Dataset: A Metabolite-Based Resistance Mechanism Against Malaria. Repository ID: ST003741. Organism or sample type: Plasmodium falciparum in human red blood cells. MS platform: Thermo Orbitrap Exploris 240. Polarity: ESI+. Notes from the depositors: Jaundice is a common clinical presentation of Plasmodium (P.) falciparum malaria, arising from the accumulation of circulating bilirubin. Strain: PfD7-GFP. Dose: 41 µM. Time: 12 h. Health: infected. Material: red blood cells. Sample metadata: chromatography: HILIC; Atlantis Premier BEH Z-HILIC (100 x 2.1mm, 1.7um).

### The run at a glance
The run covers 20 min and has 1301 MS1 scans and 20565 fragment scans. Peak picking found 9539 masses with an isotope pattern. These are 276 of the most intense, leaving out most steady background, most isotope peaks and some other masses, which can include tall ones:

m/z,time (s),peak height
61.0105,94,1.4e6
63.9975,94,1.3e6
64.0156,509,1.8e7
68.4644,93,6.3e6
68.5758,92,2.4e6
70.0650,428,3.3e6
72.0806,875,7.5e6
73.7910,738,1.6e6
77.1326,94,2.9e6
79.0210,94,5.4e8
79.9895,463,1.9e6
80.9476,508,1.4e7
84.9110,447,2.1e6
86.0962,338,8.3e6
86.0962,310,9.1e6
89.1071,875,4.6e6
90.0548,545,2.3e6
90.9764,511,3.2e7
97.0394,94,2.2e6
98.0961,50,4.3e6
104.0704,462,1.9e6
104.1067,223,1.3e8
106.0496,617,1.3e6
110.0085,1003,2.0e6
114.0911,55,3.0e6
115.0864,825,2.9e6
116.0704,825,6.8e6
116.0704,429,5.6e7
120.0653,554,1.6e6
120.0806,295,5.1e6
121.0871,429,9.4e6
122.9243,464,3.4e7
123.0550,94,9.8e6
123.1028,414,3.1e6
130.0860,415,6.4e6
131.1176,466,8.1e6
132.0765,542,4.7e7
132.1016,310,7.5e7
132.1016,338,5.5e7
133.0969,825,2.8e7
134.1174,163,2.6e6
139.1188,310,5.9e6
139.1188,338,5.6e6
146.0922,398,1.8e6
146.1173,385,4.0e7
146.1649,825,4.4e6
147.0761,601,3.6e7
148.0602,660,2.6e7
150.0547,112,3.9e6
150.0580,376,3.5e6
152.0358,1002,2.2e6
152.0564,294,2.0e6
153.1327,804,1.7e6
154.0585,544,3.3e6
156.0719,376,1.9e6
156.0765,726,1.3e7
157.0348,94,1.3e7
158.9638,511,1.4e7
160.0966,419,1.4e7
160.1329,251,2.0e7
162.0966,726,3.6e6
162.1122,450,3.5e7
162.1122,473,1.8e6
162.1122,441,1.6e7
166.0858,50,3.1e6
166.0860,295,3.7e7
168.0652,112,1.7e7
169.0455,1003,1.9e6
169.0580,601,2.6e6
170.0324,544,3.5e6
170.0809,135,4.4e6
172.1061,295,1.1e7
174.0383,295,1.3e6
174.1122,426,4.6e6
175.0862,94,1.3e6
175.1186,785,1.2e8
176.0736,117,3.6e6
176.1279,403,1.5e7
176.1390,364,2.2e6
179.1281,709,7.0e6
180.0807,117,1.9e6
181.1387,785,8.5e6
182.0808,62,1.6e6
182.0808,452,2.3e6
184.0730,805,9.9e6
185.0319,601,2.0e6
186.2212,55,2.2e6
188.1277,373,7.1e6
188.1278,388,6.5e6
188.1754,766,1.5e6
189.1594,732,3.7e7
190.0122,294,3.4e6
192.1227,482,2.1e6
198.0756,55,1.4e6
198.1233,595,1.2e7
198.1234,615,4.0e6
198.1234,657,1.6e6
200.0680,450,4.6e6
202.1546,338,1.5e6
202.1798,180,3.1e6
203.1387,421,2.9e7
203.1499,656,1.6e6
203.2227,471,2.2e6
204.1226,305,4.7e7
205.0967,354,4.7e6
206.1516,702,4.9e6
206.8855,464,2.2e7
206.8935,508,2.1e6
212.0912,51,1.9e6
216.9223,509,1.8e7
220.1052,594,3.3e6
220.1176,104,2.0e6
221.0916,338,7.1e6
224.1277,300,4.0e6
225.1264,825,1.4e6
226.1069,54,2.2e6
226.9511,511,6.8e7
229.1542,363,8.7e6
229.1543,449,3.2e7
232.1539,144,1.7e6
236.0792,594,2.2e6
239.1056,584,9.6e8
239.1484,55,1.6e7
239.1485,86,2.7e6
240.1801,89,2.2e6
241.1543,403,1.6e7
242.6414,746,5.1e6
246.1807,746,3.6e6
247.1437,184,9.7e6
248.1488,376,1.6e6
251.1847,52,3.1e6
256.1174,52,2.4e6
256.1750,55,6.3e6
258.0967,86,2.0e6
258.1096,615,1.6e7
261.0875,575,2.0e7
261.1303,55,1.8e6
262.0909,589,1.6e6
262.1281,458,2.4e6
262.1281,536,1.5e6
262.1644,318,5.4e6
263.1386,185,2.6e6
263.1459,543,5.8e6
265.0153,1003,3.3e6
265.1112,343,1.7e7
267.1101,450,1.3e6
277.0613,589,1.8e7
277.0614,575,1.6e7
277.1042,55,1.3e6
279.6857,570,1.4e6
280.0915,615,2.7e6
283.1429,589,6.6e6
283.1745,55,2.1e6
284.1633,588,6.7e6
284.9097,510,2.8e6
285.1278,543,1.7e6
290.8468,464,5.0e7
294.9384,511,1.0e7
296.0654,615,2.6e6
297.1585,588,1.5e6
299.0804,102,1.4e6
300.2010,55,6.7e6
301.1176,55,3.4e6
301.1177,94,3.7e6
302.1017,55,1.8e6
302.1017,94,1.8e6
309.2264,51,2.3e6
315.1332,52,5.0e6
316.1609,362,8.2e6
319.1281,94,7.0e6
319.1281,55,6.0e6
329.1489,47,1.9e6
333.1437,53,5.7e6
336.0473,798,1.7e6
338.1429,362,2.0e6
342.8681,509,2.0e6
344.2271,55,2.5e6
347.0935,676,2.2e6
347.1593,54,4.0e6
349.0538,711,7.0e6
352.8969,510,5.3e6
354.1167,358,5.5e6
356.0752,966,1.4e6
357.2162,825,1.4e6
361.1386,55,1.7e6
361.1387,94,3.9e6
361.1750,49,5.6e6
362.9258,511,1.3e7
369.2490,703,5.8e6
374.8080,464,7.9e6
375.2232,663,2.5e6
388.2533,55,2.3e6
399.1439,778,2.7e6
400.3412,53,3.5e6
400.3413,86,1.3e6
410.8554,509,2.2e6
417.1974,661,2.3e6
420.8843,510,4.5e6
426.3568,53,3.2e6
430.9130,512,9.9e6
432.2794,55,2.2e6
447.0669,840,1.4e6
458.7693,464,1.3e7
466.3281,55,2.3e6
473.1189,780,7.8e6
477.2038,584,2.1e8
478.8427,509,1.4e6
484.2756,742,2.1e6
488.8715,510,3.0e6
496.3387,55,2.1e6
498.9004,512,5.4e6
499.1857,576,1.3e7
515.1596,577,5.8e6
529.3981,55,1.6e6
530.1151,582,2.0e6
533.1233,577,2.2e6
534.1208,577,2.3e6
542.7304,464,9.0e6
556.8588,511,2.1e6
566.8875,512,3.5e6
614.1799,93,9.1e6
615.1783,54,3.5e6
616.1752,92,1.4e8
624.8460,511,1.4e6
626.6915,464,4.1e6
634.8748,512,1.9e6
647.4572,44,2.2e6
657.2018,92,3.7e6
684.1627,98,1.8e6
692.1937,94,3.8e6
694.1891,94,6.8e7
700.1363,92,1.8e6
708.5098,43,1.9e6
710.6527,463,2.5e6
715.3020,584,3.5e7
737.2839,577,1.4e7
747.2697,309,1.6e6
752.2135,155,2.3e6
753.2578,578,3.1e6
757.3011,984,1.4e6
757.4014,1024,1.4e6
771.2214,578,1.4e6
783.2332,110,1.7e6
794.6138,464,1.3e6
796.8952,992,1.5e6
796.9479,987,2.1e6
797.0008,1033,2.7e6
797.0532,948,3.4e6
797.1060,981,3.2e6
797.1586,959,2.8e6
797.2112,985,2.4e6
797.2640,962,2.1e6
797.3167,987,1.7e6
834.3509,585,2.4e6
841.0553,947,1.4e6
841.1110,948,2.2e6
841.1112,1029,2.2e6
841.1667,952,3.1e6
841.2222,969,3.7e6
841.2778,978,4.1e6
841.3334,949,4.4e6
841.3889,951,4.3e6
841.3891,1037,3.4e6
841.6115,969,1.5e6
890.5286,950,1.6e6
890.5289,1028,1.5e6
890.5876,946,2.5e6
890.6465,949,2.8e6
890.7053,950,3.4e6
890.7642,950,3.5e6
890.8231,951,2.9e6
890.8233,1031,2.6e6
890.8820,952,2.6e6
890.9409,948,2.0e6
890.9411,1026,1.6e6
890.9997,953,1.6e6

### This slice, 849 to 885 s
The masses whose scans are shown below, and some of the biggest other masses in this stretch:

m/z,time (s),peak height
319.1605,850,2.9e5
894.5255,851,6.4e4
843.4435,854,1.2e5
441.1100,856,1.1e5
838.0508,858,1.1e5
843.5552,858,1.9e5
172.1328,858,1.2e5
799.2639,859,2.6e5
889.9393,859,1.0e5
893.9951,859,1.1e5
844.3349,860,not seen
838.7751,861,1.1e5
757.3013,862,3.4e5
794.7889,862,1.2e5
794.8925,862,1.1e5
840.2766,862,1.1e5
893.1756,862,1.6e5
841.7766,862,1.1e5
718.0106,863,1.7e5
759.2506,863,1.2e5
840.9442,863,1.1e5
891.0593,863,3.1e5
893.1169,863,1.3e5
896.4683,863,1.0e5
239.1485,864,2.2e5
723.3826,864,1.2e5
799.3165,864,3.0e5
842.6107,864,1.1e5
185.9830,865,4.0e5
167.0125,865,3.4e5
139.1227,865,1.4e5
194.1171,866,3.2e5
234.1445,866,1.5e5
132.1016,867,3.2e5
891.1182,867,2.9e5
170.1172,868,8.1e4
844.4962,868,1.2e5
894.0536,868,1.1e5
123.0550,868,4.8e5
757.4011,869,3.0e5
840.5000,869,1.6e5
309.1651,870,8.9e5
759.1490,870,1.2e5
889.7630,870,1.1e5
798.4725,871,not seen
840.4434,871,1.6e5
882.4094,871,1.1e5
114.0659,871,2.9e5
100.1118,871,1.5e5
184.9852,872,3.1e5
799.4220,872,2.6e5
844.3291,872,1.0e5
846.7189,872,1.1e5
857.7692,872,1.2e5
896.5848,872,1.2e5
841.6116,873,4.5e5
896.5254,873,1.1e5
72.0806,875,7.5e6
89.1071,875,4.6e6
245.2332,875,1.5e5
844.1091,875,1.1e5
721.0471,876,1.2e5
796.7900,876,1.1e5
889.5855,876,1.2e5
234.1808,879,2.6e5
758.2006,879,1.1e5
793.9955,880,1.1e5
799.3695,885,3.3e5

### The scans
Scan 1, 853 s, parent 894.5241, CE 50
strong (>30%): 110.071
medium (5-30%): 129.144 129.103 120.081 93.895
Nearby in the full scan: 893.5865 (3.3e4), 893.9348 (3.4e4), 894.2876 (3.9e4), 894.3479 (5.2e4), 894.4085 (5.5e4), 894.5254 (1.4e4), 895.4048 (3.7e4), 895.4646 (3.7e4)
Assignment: Small ions: 120.081 C8H10N+, 110.071 C5H8N3+. The spectrum may be mixed.

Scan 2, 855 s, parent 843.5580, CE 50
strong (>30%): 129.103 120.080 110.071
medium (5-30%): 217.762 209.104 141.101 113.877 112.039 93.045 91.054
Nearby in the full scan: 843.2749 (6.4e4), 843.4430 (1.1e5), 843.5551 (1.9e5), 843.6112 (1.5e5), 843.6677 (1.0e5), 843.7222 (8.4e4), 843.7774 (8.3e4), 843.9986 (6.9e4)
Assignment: Small ions: 129.103 C6H13N2O+, 120.080 C8H10N+, 110.071 C5H8N3+, 93.045 C5H5N2+, 91.054 C7H7+. The spectrum may be mixed.

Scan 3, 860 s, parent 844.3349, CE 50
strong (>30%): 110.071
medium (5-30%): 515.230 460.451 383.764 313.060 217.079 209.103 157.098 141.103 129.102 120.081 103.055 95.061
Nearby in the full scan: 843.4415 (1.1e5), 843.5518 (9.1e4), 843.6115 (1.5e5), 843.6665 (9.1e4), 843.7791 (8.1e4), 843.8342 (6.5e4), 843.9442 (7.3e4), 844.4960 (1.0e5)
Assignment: Small ions: 129.102 C6H13N2O+, 120.081 C8H10N+, 110.071 C5H8N3+, 103.055 C8H7+, 95.061 C5H7N2+.

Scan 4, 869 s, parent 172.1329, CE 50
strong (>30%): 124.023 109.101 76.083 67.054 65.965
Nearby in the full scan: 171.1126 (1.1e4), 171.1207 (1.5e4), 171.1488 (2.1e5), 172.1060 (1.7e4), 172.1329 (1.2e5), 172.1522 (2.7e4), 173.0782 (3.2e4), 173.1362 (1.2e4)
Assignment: Composition C9H18NO2+; not identified further. Some main peaks are unassigned, so the spectrum may be mixed.

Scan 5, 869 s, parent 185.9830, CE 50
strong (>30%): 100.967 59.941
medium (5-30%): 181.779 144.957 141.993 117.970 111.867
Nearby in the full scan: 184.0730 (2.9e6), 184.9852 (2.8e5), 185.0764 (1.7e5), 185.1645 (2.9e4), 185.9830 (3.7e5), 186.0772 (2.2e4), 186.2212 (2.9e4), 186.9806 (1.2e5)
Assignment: Reads as inorganic or metal-containing ion.

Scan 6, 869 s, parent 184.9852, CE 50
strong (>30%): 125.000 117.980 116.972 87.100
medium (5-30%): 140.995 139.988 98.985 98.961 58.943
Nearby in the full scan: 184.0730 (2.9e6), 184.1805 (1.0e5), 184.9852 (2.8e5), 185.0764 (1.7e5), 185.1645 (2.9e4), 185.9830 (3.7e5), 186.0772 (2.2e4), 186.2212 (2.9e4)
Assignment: Reads as inorganic or metal-containing ion. This scan alone may not settle the call.

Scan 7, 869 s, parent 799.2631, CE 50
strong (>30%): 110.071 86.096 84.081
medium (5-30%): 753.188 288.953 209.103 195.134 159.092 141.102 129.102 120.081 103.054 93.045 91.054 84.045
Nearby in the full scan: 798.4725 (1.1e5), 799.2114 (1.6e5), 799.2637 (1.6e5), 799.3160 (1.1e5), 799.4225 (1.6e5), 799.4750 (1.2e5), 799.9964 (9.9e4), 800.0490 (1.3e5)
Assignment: Small ions: 141.102 C7H13N2O+, 129.102 C6H13N2O+, 120.081 C8H10N+, 110.071 C5H8N3+, 103.054 C8H7+, 93.045 C5H5N2+, 91.054 C7H7+, 86.096 C5H12N+, 84.081 C5H10N+, 84.045 C4H6NO+. The spectrum may be mixed.

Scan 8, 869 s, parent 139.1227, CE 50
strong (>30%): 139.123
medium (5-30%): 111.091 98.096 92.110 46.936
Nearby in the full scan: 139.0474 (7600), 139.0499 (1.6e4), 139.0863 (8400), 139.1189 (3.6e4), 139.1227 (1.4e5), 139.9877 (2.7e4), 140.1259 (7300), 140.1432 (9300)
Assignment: Composition C8H15N2+; not identified further.

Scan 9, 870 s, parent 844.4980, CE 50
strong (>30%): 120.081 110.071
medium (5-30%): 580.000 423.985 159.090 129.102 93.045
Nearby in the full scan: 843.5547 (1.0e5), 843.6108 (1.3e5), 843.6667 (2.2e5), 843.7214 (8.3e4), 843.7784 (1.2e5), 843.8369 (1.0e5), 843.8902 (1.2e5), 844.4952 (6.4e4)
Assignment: Best ion formula, uncertain: C46H66N7O8+. This scan alone may not settle the call. The spectrum may be mixed.
Annotated peaks:
  129.102 = C6H13N2O+
  120.081 = C8H10N+
  110.071 = C5H8N3+
  93.045 = C5H5N2+

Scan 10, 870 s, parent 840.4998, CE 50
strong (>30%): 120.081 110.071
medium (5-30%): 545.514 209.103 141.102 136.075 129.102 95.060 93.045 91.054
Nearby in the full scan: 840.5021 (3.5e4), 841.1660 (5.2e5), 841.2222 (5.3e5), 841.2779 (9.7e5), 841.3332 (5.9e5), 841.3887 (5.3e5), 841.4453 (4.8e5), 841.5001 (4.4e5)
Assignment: Small ions: 141.102 C7H13N2O+, 129.102 C6H13N2O+, 120.081 C8H10N+, 110.071 C5H8N3+, 95.060 C5H7N2+, 93.045 C5H5N2+, 91.054 C7H7+. The spectrum may be mixed.

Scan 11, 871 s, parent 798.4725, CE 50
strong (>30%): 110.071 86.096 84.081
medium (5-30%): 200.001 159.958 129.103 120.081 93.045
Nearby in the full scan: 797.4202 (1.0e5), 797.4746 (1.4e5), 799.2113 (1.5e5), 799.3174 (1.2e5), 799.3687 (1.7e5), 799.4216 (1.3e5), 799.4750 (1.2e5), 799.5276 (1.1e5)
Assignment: Small ions: 129.103 C6H13N2O+, 120.081 C8H10N+, 110.071 C5H8N3+, 93.045 C5H5N2+, 86.096 C5H12N+, 84.081 C5H10N+.

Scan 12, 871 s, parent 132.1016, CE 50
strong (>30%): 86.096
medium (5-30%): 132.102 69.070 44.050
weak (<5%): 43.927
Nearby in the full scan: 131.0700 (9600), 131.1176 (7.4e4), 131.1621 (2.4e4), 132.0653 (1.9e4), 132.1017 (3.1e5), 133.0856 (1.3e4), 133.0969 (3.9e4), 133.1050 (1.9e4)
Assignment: Likely Leucine, CC(C)CC(N)C(=O)O or a close isomer (C6H13NO2, [M+H]+). Class: Carboxylic acids and derivatives.
Annotated peaks:
  132.102 = C6H14NO2+ precursor
  86.096 = C5H12N+ (CH2O2 lost)
  69.070 = C5H9+ (CH5NO2 lost)
  44.050 = C2H6N+ (C4H8O2 lost)

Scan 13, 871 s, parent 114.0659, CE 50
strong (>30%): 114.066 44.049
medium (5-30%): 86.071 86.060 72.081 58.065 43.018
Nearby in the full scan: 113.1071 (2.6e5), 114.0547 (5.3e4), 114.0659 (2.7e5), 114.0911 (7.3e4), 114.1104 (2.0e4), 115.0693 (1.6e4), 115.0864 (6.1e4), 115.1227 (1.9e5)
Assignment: Likely Creatinine, CN1CC(=O)NC1=N (C4H7N3O, [M+H]+). Class: Carboxylic acids and derivatives.
Annotated peaks:
  114.066 = C4H8N3O+ precursor
  86.071 = C3H8N3+ (CO lost)
  58.065 = C3H8N+ (CN2O lost)
  44.049 = C2H6N+ (C2H2N2O lost)
  43.018 = C2H3O+ (C2H5N3 lost)
Chance of each structure for C4H7N3O [M+H]+:
  Creatinine, CN1CC(=O)NC1=N, p=0.87
  none of these, p=0.13

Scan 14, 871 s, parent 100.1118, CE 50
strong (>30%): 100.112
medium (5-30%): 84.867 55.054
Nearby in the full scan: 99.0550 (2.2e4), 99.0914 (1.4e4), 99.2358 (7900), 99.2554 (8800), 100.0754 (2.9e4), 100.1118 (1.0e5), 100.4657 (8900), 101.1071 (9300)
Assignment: Composition C6H14N+; not identified further. This scan alone may not settle the call.
Annotated peaks:
  100.112 = C6H14N+ precursor
  55.054 = C4H7+ (C2H7N lost)

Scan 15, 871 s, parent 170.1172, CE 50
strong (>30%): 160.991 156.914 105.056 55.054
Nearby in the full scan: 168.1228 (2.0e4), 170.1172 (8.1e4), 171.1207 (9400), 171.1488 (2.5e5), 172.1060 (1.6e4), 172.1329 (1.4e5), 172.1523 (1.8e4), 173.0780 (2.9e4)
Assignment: Composition C9H16NO2+; not identified further.

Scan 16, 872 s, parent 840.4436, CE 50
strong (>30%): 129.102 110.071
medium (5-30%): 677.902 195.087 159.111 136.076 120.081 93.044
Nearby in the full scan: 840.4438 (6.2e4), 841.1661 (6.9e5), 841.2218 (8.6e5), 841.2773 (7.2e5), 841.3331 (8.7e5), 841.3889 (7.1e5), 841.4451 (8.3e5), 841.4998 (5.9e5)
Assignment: Small ions: 129.102 C6H13N2O+, 120.081 C8H10N+, 110.071 C5H8N3+, 93.044 C5H5N2+. The spectrum may be mixed.

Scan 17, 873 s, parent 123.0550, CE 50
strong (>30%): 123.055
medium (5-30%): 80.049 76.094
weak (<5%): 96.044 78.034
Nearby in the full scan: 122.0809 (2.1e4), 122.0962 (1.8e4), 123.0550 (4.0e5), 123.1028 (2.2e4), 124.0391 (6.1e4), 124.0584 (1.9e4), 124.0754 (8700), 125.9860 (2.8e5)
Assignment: Ion C6H7N2O+, likely [M+H]+ of C6H6N2O; structure open.
Annotated peaks:
  123.055 = C6H7N2O+ precursor
  96.044 = C5H6NO+ (HCN lost)
  80.049 = C5H6N+ (HNCO lost)
  78.034 = C5H4N+ (CH3NO lost)
Chance of each structure for C6H6N2O [M+H]+:
  Nicotinamide, NC(=O)c1cccnc1, p=0.48
  Isonicotinamide, NC(=O)c1ccncc1, p=0.11
  none of these, p=0.41

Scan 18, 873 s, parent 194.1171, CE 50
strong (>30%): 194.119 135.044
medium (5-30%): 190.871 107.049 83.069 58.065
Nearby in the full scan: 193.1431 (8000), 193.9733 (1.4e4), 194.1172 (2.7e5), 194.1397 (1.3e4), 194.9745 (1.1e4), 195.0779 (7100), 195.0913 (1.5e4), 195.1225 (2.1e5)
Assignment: Losses from the precursor: C3H9N to 135.044. Small ions: 107.049 C7H7O+, 58.065 C3H8N+.

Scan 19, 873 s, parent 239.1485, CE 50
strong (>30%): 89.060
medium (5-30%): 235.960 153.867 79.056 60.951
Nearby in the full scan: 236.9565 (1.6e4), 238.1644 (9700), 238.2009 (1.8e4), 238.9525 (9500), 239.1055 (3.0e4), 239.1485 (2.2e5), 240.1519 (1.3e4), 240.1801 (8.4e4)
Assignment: Ion C10H23O6+, likely [M+H]+ of C10H22O6; structure open.

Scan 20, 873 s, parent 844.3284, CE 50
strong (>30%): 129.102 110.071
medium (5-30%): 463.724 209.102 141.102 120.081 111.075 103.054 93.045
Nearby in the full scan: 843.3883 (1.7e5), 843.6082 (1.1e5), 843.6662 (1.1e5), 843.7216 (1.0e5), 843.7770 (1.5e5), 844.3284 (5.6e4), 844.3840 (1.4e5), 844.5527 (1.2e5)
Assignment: Small ions: 129.102 C6H13N2O+, 120.081 C8H10N+, 110.071 C5H8N3+, 103.054 C8H7+, 93.045 C5H5N2+. The spectrum may be mixed.

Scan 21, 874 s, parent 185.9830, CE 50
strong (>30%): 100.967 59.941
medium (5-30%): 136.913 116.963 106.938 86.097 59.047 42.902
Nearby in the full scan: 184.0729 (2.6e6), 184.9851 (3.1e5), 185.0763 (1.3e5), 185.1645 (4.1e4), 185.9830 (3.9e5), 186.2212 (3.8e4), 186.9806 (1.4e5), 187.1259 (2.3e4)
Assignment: Reads as inorganic or metal-containing ion. This scan alone may not settle the call.

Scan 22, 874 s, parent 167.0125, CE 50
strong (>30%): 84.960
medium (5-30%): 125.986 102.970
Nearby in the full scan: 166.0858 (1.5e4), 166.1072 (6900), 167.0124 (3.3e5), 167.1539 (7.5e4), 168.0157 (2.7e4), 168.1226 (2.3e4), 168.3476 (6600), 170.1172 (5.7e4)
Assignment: Probably not a sample metabolite as such: calcium adduct ion, CaC5H7N2O2+. This scan alone may not settle the call.

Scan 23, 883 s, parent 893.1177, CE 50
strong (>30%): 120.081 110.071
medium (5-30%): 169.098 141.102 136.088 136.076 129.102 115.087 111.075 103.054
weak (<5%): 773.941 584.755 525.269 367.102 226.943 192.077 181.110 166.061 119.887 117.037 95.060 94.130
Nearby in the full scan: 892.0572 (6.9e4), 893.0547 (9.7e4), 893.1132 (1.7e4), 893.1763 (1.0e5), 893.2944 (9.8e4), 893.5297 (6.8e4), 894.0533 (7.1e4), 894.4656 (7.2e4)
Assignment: Small ions: 141.102 C7H13N2O+, 129.102 C6H13N2O+, 120.081 C8H10N+, 110.071 C5H8N3+, 103.054 C8H7+. The spectrum may be mixed.

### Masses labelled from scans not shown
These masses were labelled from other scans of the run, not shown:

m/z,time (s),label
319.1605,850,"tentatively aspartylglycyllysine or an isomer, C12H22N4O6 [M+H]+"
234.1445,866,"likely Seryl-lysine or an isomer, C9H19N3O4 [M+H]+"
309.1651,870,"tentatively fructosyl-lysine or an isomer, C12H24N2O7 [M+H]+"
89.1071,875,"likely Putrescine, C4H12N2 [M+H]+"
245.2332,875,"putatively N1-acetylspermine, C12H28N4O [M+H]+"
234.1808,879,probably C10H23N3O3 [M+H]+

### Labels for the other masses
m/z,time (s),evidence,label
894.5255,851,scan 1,no label
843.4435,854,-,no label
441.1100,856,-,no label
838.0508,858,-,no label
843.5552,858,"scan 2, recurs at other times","no label (perhaps background, or a peak's tail)"
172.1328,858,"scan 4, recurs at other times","probably C9H18NO2+ (the spectrum may be mixed) (perhaps background, or a peak's tail)"
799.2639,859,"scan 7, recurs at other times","no label (perhaps background, or a peak's tail)"
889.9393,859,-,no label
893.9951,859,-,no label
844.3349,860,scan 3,no label
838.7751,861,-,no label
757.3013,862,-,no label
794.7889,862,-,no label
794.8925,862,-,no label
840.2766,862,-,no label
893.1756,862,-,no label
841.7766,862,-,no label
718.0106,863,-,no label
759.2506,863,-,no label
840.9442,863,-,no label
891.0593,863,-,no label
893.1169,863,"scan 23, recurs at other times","no label (perhaps background, or a peak's tail)"
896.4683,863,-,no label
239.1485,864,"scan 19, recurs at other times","probably C10H22O6 [M+H]+ (perhaps background, or a peak's tail)"
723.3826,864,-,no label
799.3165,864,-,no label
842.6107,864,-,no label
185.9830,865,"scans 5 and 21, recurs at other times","probably an inorganic or metal-containing ion (perhaps background, or a peak's tail)"
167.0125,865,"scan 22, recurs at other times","probably a calcium adduct ion (perhaps background, or a peak's tail)"
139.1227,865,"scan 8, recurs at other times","probably C8H15N2+ (perhaps background, or a peak's tail)"
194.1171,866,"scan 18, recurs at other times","no label (perhaps background, or a peak's tail)"
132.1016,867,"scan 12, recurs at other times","likely Leucine or an isomer, C6H13NO2 [M+H]+ (perhaps background, or a peak's tail)"
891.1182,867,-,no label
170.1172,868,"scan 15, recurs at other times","probably C9H16NO2+ (perhaps background, or a peak's tail)"
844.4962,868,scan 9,tentatively C46H66N7O8+ (the spectrum may be mixed)
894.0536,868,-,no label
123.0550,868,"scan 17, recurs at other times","probably C6H6N2O [M+H]+ (perhaps background, or a peak's tail)"
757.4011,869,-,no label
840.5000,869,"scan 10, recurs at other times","no label (perhaps background, or a peak's tail)"
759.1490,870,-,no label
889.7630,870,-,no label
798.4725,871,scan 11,no label
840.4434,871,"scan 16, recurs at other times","no label (perhaps background, or a peak's tail)"
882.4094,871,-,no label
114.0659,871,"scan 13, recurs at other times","likely Creatinine, C4H7N3O [M+H]+ (perhaps background, or a peak's tail)"
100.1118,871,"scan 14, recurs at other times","probably C6H14N+ (perhaps background, or a peak's tail)"
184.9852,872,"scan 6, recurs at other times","probably an inorganic or metal-containing ion (perhaps background, or a peak's tail)"
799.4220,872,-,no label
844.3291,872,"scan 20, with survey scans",probably an isotope peak of 844.0012
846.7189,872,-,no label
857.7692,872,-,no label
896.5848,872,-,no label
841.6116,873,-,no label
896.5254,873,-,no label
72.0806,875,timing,probably [M+H-NH3]+ of the molecule that gives 89.1071 (likely Putrescine)
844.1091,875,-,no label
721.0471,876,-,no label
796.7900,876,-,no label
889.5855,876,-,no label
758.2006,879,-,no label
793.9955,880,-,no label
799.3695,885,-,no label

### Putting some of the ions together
- At 875 s, 2 masses probably come from one molecule, likely Putrescine (C4H12N2): 89.1071 [M+H]+ and 72.0806 [M+H-NH3]+.